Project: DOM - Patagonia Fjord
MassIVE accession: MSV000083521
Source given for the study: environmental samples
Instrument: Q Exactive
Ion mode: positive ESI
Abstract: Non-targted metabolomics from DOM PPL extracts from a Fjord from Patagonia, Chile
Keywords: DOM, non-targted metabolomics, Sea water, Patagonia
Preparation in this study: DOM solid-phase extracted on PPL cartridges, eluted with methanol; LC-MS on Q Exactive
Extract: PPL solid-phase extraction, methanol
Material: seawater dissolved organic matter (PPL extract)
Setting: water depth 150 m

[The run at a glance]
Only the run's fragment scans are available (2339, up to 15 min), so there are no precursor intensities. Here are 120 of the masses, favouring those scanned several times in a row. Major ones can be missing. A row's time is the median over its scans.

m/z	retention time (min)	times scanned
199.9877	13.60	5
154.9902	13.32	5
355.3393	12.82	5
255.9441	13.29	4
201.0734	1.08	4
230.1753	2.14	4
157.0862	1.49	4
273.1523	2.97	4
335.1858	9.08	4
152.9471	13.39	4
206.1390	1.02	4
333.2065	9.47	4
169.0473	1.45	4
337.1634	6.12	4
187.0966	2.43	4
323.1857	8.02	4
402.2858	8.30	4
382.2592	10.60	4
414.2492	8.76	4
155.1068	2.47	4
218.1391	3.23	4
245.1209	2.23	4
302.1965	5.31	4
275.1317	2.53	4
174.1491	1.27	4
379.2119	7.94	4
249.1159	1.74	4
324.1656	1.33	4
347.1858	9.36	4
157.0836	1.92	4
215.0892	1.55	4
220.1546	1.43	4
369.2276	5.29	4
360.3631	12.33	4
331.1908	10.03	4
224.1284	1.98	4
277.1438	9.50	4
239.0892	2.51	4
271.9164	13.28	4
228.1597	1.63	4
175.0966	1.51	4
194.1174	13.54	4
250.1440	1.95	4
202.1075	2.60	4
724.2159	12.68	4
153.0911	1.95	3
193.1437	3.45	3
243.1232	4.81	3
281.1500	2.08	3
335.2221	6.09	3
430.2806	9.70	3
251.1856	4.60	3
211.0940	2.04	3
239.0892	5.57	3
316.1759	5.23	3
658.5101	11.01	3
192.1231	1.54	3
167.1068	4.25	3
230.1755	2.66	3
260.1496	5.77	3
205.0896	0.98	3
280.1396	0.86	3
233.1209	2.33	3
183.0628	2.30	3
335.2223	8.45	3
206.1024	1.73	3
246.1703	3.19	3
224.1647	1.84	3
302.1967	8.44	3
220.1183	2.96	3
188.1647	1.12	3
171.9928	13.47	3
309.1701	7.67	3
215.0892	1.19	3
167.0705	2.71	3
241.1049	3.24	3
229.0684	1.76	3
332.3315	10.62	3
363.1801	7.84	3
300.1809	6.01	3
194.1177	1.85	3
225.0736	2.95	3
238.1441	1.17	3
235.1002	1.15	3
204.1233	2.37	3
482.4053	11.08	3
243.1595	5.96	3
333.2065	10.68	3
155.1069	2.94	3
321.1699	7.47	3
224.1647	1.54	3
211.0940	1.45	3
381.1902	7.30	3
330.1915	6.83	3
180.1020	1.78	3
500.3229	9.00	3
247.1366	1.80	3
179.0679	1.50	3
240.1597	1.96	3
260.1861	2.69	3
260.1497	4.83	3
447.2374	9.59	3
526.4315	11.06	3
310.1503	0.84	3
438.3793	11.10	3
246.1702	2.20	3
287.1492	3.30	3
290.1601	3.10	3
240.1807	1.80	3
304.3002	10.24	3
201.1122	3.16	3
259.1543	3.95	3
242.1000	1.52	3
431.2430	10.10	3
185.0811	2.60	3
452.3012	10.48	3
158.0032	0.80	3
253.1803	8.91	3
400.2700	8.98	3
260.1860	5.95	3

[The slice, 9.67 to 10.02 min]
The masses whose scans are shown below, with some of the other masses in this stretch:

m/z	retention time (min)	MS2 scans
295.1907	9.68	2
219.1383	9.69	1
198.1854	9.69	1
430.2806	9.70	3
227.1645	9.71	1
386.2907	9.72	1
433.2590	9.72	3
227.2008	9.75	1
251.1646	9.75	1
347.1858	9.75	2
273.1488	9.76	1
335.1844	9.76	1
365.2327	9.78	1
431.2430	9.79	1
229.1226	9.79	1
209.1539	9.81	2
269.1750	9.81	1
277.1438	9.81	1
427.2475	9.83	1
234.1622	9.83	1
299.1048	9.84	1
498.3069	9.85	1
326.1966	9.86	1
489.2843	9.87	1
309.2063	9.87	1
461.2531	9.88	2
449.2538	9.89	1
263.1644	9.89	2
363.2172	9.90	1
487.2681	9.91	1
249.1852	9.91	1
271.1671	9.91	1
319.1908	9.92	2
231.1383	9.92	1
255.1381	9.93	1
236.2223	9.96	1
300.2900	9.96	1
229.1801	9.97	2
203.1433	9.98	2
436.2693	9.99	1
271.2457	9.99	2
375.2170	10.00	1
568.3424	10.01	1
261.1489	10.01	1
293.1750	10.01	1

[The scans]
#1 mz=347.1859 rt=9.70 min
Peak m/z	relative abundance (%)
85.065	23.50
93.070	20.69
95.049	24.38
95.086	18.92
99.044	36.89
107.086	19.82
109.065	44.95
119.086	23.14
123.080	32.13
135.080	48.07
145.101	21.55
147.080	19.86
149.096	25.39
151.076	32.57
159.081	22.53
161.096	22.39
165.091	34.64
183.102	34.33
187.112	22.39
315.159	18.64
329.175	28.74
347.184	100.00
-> Ion formula C20H27O5+; adduct and structure open. (p = 1.00).
Assigned peaks: 85.065: C5H9O+; 93.070: C7H9+; 95.049: C6H7O+; 95.086: C7H11+; 99.044: C5H7O2+; 107.086: C8H11+; 109.065: C7H9O+; 119.086: C9H11+; 147.080: C10H11O+; 151.076: C9H11O2+ loss of C11H16O3; 159.081: C11H11O+ loss of C9H16O4; 161.096: C11H13O+ loss of C9H14O4; 183.102: C10H15O3+ loss of C10H12O2; 187.112: C13H15O+ loss of C7H12O4; 315.159: C19H23O4+ loss of CH4O; 329.175: C20H25O4+ loss of H2O; 347.184: C20H27O5+ precursor

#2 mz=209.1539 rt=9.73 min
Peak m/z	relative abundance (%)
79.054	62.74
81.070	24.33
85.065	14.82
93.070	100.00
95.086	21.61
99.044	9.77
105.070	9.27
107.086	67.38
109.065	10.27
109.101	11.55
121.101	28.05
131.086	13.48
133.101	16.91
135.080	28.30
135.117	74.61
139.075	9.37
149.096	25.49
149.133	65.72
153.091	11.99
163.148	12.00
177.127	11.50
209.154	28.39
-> Ion formula C13H21O2+; adduct and structure open. (p = 1.00).
Assigned peaks: 79.054: C6H7+ loss of C7H14O2; 81.070: C6H9+ loss of C7H12O2; 85.065: C5H9O+ loss of C8H12O; 93.070: C7H9+ loss of C6H12O2; 95.086: C7H11+ loss of C6H10O2; 99.044: C5H7O2+ loss of C8H14; 105.070: C8H9+ loss of C5H12O2; 107.086: C8H11+ loss of C5H10O2; 109.065: C7H9O+ loss of C6H12O; 109.101: C8H13+ loss of C5H8O2; 131.086: C10H11+; 135.117: C10H15+ loss of C3H6O2; 139.075: C8H11O2+ loss of C5H10; 149.133: C11H17+ loss of C2H4O2; 153.091: C9H13O2+ loss of C4H8; 163.148: C12H19+ loss of CH2O2; 177.127: C12H17O+ loss of CH4O; 209.154: C13H21O2+ precursor

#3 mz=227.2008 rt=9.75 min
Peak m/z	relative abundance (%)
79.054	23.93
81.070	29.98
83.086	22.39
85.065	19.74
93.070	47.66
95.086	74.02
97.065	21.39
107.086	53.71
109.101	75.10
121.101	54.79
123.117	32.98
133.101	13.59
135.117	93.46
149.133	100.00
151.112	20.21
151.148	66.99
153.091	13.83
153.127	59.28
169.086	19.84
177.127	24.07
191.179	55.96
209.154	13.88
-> Ion C14H27O2+, likely [M+H]+ of C14H26O2; structure open. (p = 0.96).
Assigned peaks: 79.054: C6H7+; 81.070: C6H9+ loss of C8H18O2; 83.086: C6H11+ loss of C8H16O2; 85.065: C5H9O+ loss of C9H18O; 93.070: C7H9+; 95.086: C7H11+ loss of C7H16O2; 97.065: C6H9O+ loss of C8H18O; 107.086: C8H11+; 109.101: C8H13+ loss of C6H14O2; 123.117: C9H15+ loss of C5H12O2; 149.133: C11H17+; 151.148: C11H19+ loss of C3H8O2; 153.127: C10H17O+ loss of C4H10O; 191.179: C14H23+ loss of 2 H2O

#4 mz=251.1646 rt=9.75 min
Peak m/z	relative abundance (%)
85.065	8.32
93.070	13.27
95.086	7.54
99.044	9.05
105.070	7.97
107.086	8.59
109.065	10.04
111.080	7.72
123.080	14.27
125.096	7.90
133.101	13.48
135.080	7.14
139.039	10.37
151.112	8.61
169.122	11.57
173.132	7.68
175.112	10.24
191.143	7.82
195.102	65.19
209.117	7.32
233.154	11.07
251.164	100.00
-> Ion C15H23O3+, likely [M+H]+ of C15H22O3; structure open. (p = 0.78).
Assigned peaks: 85.065: C5H9O+ loss of C10H14O2; 93.070: C7H9+ loss of C8H14O3; 95.086: C7H11+ loss of C8H12O3; 99.044: C5H7O2+ loss of C10H16O; 105.070: C8H9+ loss of C7H14O3; 107.086: C8H11+ loss of C7H12O3; 109.065: C7H9O+ loss of C8H14O2; 111.080: C7H11O+ loss of C8H12O2; 125.096: C8H13O+ loss of C7H10O2; 139.039: C7H7O3+ loss of C8H16; 151.112: C10H15O+ loss of C5H8O2; 169.122: C10H17O2+ loss of C5H6O; 173.132: C13H17+ loss of C2H6O3; 175.112: C12H15O+ loss of C3H8O2; 191.143: C13H19O+ loss of C2H4O2; 195.102: C11H15O3+ loss of C4H8; 209.117: C12H17O3+ loss of C3H6; 233.154: C15H21O2+ loss of H2O; 251.164: C15H23O3+ precursor

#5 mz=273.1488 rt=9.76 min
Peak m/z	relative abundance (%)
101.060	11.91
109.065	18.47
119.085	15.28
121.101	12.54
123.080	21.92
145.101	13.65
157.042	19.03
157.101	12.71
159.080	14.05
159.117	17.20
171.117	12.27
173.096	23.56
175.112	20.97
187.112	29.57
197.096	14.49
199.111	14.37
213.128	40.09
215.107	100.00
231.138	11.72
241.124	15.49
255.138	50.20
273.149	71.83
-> Ion formula C17H21O3+; adduct and structure open. (p = 1.00).
Assigned peaks: 101.060: C5H9O2+ loss of C12H12O; 109.065: C7H9O+ loss of C10H12O2; 119.085: C9H11+ loss of C8H10O3; 157.101: C12H13+ loss of C5H8O3; 159.080: C11H11O+ loss of C6H10O2; 159.117: C12H15+ loss of C5H6O3; 171.117: C13H15+ loss of C4H6O3; 173.096: C12H13O+ loss of C5H8O2; 175.112: C12H15O+ loss of C5H6O2; 187.112: C13H15O+ loss of C4H6O2; 197.096: C14H13O+ loss of C3H8O2; 199.111: C14H15O+ loss of C3H6O2; 213.128: C15H17O+ loss of C2H4O2; 215.107: C14H15O2+ loss of C3H6O; 231.138: C15H19O2+ loss of C2H2O; 255.138: C17H19O2+ loss of H2O; 273.149: C17H21O3+ precursor

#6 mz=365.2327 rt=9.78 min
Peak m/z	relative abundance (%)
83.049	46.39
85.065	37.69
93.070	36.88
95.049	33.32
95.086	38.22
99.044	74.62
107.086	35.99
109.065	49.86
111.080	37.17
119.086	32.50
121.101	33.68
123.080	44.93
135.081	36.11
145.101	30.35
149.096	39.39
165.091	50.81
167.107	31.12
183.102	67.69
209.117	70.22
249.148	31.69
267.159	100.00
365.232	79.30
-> Ion formula C21H33O5+; adduct and structure open. (p = 1.00).
Assigned peaks: 83.049: C5H7O+; 85.065: C5H9O+; 93.070: C7H9+; 95.049: C6H7O+; 95.086: C7H11+; 99.044: C5H7O2+; 107.086: C8H11+; 109.065: C7H9O+; 111.080: C7H11O+; 119.086: C9H11+; 167.107: C10H15O2+ loss of C11H18O3; 183.102: C10H15O3+ loss of C11H18O2; 209.117: C12H17O3+ loss of C9H16O2; 249.148: C15H21O3+ loss of C6H12O2; 267.159: C15H23O4+ loss of C6H10O; 365.232: C21H33O5+ precursor

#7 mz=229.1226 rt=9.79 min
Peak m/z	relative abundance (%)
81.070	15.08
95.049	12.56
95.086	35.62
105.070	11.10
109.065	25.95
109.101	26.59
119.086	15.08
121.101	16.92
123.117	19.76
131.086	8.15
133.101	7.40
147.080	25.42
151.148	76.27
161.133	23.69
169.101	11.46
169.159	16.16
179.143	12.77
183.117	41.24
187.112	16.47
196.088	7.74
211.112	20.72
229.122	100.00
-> Ion formula C15H17O2+; adduct and structure open. (p = 1.00).
Assigned peaks: 81.070: C6H9+ loss of C9H8O2; 95.049: C6H7O+ loss of C9H10O; 95.086: C7H11+ loss of C8H6O2; 105.070: C8H9+ loss of C7H8O2; 109.065: C7H9O+ loss of C8H8O; 109.101: C8H13+ loss of C7H4O2; 119.086: C9H11+ loss of C6H6O2; 131.086: C10H11+ loss of C5H6O2; 147.080: C10H11O+ loss of C5H6O; 169.101: C13H13+ loss of C2H4O2; 183.117: C14H15+ loss of CH2O2; 187.112: C13H15O+ loss of C2H2O; 196.088: C14H12O+•; 211.112: C15H15O+ loss of H2O; 229.122: C15H17O2+ precursor

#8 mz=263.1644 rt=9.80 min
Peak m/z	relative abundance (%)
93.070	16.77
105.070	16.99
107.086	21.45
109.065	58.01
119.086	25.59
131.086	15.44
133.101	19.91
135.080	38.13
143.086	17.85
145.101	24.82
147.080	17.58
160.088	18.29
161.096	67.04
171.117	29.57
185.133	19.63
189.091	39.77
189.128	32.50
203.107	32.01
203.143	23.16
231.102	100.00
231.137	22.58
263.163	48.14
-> Ion formula C16H23O3+; adduct and structure open. (p = 1.00).
Assigned peaks: 93.070: C7H9+ loss of C9H14O3; 105.070: C8H9+ loss of C8H14O3; 107.086: C8H11+ loss of C8H12O3; 109.065: C7H9O+ loss of C9H14O2; 119.086: C9H11+ loss of C7H12O3; 131.086: C10H11+ loss of C6H12O3; 143.086: C11H11+ loss of C5H12O3; 147.080: C10H11O+ loss of C6H12O2; 160.088: C11H12O+•; 161.096: C11H13O+ loss of C5H10O2; 171.117: C13H15+ loss of C3H8O3; 185.133: C14H17+ loss of C2H6O3; 189.091: C12H13O2+ loss of C4H10O; 189.128: C13H17O+ loss of C3H6O2; 203.107: C13H15O2+ loss of C3H8O; 203.143: C14H19O+ loss of C2H4O2; 231.137: C15H19O2+ loss of CH4O; 263.163: C16H23O3+ precursor

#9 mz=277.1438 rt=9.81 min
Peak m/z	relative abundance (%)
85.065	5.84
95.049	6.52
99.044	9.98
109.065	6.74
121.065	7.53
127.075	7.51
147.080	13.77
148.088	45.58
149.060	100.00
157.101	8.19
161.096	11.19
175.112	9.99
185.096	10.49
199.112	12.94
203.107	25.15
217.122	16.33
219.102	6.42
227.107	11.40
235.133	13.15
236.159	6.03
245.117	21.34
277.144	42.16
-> Ion formula C16H21O4+; adduct and structure open. (p = 1.00).
Assigned peaks: 85.065: C5H9O+ loss of C11H12O3; 95.049: C6H7O+ loss of C10H14O3; 99.044: C5H7O2+ loss of C11H14O2; 109.065: C7H9O+ loss of C9H12O3; 127.075: C7H11O2+ loss of C9H10O2; 147.080: C10H11O+ loss of C6H10O3; 148.088: C10H12O+•; 149.060: C9H9O2+ loss of C7H12O2; 157.101: C12H13+ loss of C4H8O4; 161.096: C11H13O+ loss of C5H8O3; 175.112: C12H15O+ loss of C4H6O3; 185.096: C13H13O+ loss of C3H8O3; 199.112: C14H15O+ loss of C2H6O3; 203.107: C13H15O2+ loss of C3H6O2; 217.122: C14H17O2+ loss of C2H4O2; 219.102: C13H15O3+ loss of C3H6O; 227.107: C15H15O2+; 235.133: C14H19O3+ loss of C2H2O; 245.117: C15H17O3+ loss of CH4O; 277.144: C16H21O4+ precursor

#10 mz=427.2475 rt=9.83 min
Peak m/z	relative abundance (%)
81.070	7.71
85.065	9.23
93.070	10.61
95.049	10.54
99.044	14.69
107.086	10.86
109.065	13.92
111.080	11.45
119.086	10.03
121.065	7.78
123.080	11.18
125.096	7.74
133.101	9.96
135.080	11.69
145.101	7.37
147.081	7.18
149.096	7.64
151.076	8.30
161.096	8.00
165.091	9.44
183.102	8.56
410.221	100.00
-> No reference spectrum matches. Formula candidates: C20H36N4O4P+, score 0.21; C21H36ClN4O3+, score 0.16. Losses from the precursor: NH3 to 410.221. By mass alone: 151.076 C9H11O2+, 125.096 C8H13O+, 119.086 C9H11+, 111.080 C7H11O+, 109.065 C7H9O+, 107.086 C8H11+, 99.044 C5H7O2+, 95.049 C6H7O+, 93.070 C7H9+, 85.065 C5H9O+, 81.070 C6H9+.

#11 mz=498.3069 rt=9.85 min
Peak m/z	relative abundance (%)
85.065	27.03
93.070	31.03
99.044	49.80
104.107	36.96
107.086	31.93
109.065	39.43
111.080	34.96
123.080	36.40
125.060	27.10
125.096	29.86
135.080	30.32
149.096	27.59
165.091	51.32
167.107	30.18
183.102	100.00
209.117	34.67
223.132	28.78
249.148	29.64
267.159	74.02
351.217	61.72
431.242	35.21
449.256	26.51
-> Tentative composition C26H44NO8+. (p = 0.88).
Assigned peaks: 85.065: C5H9O+; 93.070: C7H9+; 99.044: C5H7O2+; 107.086: C8H11+; 109.065: C7H9O+; 111.080: C7H11O+; 125.096: C8H13O+; 167.107: C10H15O2+; 183.102: C10H15O3+; 209.117: C12H17O3+; 223.132: C13H19O3+; 249.148: C15H21O3+; 267.159: C15H23O4+; 351.217: C20H31O5+ loss of C6H13NO3; 431.242: C25H35O6+

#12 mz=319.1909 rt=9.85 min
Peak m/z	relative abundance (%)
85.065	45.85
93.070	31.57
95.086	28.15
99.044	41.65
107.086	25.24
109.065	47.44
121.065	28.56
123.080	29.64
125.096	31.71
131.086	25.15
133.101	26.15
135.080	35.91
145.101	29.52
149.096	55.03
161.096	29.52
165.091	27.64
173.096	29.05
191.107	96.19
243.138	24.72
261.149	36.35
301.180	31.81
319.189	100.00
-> Ion formula C19H27O4+; adduct and structure open. (p = 1.00).
Assigned peaks: 85.065: C5H9O+; 93.070: C7H9+; 95.086: C7H11+; 99.044: C5H7O2+; 107.086: C8H11+; 109.065: C7H9O+; 125.096: C8H13O+ loss of C11H14O3; 131.086: C10H11+ loss of C9H16O4; 161.096: C11H13O+ loss of C8H14O3; 173.096: C12H13O+ loss of C7H14O3; 191.107: C12H15O2+ loss of C7H12O2; 243.138: C16H19O2+ loss of C3H8O2; 261.149: C16H21O3+ loss of C3H6O; 301.180: C19H25O3+ loss of H2O; 319.189: C19H27O4+ precursor

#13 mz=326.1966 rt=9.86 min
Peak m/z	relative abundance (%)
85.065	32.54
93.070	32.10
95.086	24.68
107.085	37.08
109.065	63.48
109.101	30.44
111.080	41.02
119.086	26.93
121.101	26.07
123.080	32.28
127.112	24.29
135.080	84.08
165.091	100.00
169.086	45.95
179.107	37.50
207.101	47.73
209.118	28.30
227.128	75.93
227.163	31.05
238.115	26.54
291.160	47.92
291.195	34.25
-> Tentative composition C17H28NO5+. (p = 0.79).
Assigned peaks: 85.065: C5H9O+; 93.070: C7H9+; 95.086: C7H11+; 107.085: C8H11+; 109.065: C7H9O+; 109.101: C8H13+; 111.080: C7H11O+; 119.086: C9H11+; 127.112: C8H15O+ loss of C9H13NO4; 169.086: C9H13O3+ loss of C8H15NO2; 179.107: C11H15O2+ loss of C6H13NO3; 207.101: C12H15O3+ loss of C5H13NO2; 209.118: C12H17O3+ loss of C5H11NO2; 227.128: C12H19O4+ loss of C5H9NO; 291.160: C17H23O4+ loss of H2O + NH3

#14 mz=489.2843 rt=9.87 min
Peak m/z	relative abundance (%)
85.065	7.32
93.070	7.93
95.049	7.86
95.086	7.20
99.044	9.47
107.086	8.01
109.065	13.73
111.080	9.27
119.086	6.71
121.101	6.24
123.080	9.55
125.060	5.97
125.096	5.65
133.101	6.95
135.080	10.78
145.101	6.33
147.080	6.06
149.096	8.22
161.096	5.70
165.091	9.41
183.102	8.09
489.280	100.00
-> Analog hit: [(2E,6Z,10Z)-7,11-bis(acetyloxymethyl)-3,15-dimethylhexadeca-2,6,10,14-tetraenyl] acetate | CC(=O)OCC=C(C)CCC=C(CCC=C(CCC=C(C)C)COC(C)=O)COC(C)=O | [M+Na]+ | delta +18.0106 | +H2O. Ion formula C26H42NaO7+. The scaffold is a hypothesis.
Assigned peaks: 85.065: C5H9O+; 93.070: C7H9+; 95.049: C6H7O+; 95.086: C7H11+; 99.044: C5H7O2+; 107.086: C8H11+; 109.065: C7H9O+; 111.080: C7H11O+; 119.086: C9H11+; 125.096: C8H13O+; 147.080: C10H11O+; 161.096: C11H13O+; 489.280: C26H42NaO7+ precursor

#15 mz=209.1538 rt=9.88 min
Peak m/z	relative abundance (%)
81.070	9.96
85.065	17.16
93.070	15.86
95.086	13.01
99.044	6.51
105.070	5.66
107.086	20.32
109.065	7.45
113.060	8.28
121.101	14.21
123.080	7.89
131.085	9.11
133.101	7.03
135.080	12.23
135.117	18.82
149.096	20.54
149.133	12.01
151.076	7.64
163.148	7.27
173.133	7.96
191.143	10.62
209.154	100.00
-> Ion formula C13H21O2+; adduct and structure open. (p = 1.00).
Assigned peaks: 81.070: C6H9+ loss of C7H12O2; 85.065: C5H9O+ loss of C8H12O; 93.070: C7H9+ loss of C6H12O2; 95.086: C7H11+ loss of C6H10O2; 99.044: C5H7O2+ loss of C8H14; 105.070: C8H9+ loss of C5H12O2; 107.086: C8H11+ loss of C5H10O2; 109.065: C7H9O+ loss of C6H12O; 113.060: C6H9O2+ loss of C7H12; 131.085: C10H11+; 135.117: C10H15+ loss of C3H6O2; 149.133: C11H17+ loss of C2H4O2; 151.076: C9H11O2+ loss of C4H10; 163.148: C12H19+ loss of CH2O2; 173.133: C13H17+ loss of 2 H2O; 191.143: C13H19O+ loss of H2O; 209.154: C13H21O2+ precursor

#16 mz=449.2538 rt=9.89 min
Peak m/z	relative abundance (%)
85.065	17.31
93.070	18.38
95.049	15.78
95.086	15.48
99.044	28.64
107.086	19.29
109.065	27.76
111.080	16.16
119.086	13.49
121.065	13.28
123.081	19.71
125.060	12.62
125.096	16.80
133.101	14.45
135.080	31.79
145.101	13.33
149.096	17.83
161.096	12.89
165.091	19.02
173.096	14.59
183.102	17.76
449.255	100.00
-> Formula only (level 4): ion C25H37O7+; adduct uncertain.
Assigned peaks: 85.065: C5H9O+; 93.070: C7H9+; 95.049: C6H7O+; 95.086: C7H11+; 99.044: C5H7O2+; 107.086: C8H11+; 109.065: C7H9O+; 111.080: C7H11O+; 119.086: C9H11+; 125.096: C8H13O+; 161.096: C11H13O+; 173.096: C12H13O+; 183.102: C10H15O3+; 449.255: C25H37O7+ precursor

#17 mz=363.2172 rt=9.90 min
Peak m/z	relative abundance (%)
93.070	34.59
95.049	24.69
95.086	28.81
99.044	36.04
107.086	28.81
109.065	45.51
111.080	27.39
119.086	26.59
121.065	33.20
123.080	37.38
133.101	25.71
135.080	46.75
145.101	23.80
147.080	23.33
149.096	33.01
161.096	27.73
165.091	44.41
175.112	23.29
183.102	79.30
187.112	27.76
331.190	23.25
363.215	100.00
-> Ion formula C21H31O5+; adduct and structure open. (p = 0.94).
Assigned peaks: 93.070: C7H9+; 95.049: C6H7O+; 95.086: C7H11+; 99.044: C5H7O2+; 107.086: C8H11+; 109.065: C7H9O+; 111.080: C7H11O+; 119.086: C9H11+; 147.080: C10H11O+; 161.096: C11H13O+; 175.112: C12H15O+ loss of C9H16O4; 183.102: C10H15O3+ loss of C11H16O2; 187.112: C13H15O+ loss of C8H16O4; 331.190: C20H27O4+ loss of CH4O; 363.215: C21H31O5+ precursor

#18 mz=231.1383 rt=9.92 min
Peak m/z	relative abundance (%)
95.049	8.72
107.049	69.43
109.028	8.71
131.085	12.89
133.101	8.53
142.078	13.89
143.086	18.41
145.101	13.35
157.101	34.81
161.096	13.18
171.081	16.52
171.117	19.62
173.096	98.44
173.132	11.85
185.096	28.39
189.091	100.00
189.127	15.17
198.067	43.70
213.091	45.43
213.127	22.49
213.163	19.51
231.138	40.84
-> Ion formula C15H19O2+; adduct and structure open. (p = 1.00).
Assigned peaks: 95.049: C6H7O+ loss of C9H12O; 107.049: C7H7O+ loss of C8H12O; 109.028: C6H5O2+ loss of C9H14; 131.085: C10H11+ loss of C5H8O2; 142.078: C11H10+•; 143.086: C11H11+ loss of C4H8O2; 157.101: C12H13+ loss of C3H6O2; 161.096: C11H13O+ loss of C4H6O; 171.081: C12H11O+ loss of C3H8O; 171.117: C13H15+ loss of C2H4O2; 173.096: C12H13O+ loss of C3H6O; 173.132: C13H17+ loss of C2H2O2; 185.096: C13H13O+ loss of C2H6O; 189.091: C12H13O2+ loss of C3H6; 189.127: C13H17O+ loss of C2H2O; 213.127: C15H17O+ loss of H2O; 231.138: C15H19O2+ precursor

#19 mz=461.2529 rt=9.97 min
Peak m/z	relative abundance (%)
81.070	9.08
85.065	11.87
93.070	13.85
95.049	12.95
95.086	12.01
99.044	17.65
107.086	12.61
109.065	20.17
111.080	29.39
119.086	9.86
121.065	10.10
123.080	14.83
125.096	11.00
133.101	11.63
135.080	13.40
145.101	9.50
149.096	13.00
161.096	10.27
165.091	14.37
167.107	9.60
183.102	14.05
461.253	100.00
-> Tentative composition C26H37O7+. (p = 0.75).
Assigned peaks: 81.070: C6H9+; 85.065: C5H9O+; 93.070: C7H9+; 95.049: C6H7O+; 95.086: C7H11+; 99.044: C5H7O2+; 107.086: C8H11+; 109.065: C7H9O+; 111.080: C7H11O+; 119.086: C9H11+; 125.096: C8H13O+; 161.096: C11H13O+; 167.107: C10H15O2+; 183.102: C10H15O3+; 461.253: C26H37O7+ precursor

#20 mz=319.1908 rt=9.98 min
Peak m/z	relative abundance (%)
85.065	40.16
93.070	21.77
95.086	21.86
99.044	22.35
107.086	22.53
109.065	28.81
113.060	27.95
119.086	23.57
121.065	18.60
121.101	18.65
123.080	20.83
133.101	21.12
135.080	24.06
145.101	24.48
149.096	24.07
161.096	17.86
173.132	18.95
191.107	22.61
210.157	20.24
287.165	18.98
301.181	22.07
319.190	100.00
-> Ion formula C19H27O4+; adduct and structure open. (p = 0.99).
Assigned peaks: 85.065: C5H9O+; 93.070: C7H9+; 95.086: C7H11+; 99.044: C5H7O2+; 107.086: C8H11+; 109.065: C7H9O+; 113.060: C6H9O2+; 119.086: C9H11+; 161.096: C11H13O+ loss of C8H14O3; 173.132: C13H17+ loss of C6H10O4; 191.107: C12H15O2+ loss of C7H12O2; 287.165: C18H23O3+ loss of CH4O; 301.181: C19H25O3+ loss of H2O; 319.190: C19H27O4+ precursor

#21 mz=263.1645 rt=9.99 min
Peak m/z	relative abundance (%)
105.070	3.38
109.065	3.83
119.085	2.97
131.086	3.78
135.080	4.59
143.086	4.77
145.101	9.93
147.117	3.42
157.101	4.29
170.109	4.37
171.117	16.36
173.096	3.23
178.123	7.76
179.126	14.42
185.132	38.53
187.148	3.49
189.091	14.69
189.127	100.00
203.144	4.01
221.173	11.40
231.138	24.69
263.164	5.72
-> Ion formula C16H23O3+; adduct and structure open. (p = 1.00).
Assigned peaks: 143.086: C11H11+ loss of C5H12O3; 157.101: C12H13+ loss of C4H10O3; 171.117: C13H15+ loss of C3H8O3; 185.132: C14H17+ loss of C2H6O3; 189.091: C12H13O2+ loss of C4H10O; 189.127: C13H17O+ loss of C3H6O2; 203.144: C14H19O+ loss of C2H4O2; 231.138: C15H19O2+ loss of CH4O; 263.164: C16H23O3+ precursor

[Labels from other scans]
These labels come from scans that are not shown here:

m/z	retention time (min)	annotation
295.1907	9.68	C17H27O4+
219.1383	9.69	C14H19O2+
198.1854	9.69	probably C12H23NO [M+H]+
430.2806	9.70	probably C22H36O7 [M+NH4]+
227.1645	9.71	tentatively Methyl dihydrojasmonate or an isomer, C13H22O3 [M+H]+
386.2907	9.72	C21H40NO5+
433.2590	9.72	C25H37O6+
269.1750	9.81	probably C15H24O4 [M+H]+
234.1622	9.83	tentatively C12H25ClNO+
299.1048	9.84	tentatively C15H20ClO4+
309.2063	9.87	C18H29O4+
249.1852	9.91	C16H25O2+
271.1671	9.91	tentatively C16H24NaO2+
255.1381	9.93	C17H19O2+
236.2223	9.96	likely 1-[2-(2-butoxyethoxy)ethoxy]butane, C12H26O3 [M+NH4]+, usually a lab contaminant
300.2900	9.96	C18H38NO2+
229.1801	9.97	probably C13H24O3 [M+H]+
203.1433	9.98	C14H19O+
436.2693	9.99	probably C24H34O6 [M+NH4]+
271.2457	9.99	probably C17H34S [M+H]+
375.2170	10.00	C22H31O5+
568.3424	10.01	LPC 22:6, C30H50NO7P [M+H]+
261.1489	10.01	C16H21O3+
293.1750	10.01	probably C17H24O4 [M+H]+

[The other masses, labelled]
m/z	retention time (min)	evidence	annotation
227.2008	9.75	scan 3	probably C14H26O2 [M+H]+
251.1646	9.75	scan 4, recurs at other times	probably C15H22O3 [M+H]+ (perhaps background, or a peak's tail)
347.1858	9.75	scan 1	C20H27O5+
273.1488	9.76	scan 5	C17H21O3+
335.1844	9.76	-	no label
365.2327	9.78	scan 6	C21H33O5+
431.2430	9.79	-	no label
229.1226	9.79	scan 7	C15H17O2+
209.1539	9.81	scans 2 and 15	C13H21O2+
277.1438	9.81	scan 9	C16H21O4+
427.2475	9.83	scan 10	no label
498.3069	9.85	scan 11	tentatively C26H44NO8+
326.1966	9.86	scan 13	tentatively C17H28NO5+
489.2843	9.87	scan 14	C26H42NaO7+
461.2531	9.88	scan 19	tentatively C26H37O7+
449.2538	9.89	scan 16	C25H37O7+
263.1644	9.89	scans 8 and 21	C16H23O3+
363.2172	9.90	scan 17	C21H31O5+
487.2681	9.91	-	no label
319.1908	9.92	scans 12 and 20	C19H27O4+
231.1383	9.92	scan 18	C15H19O2+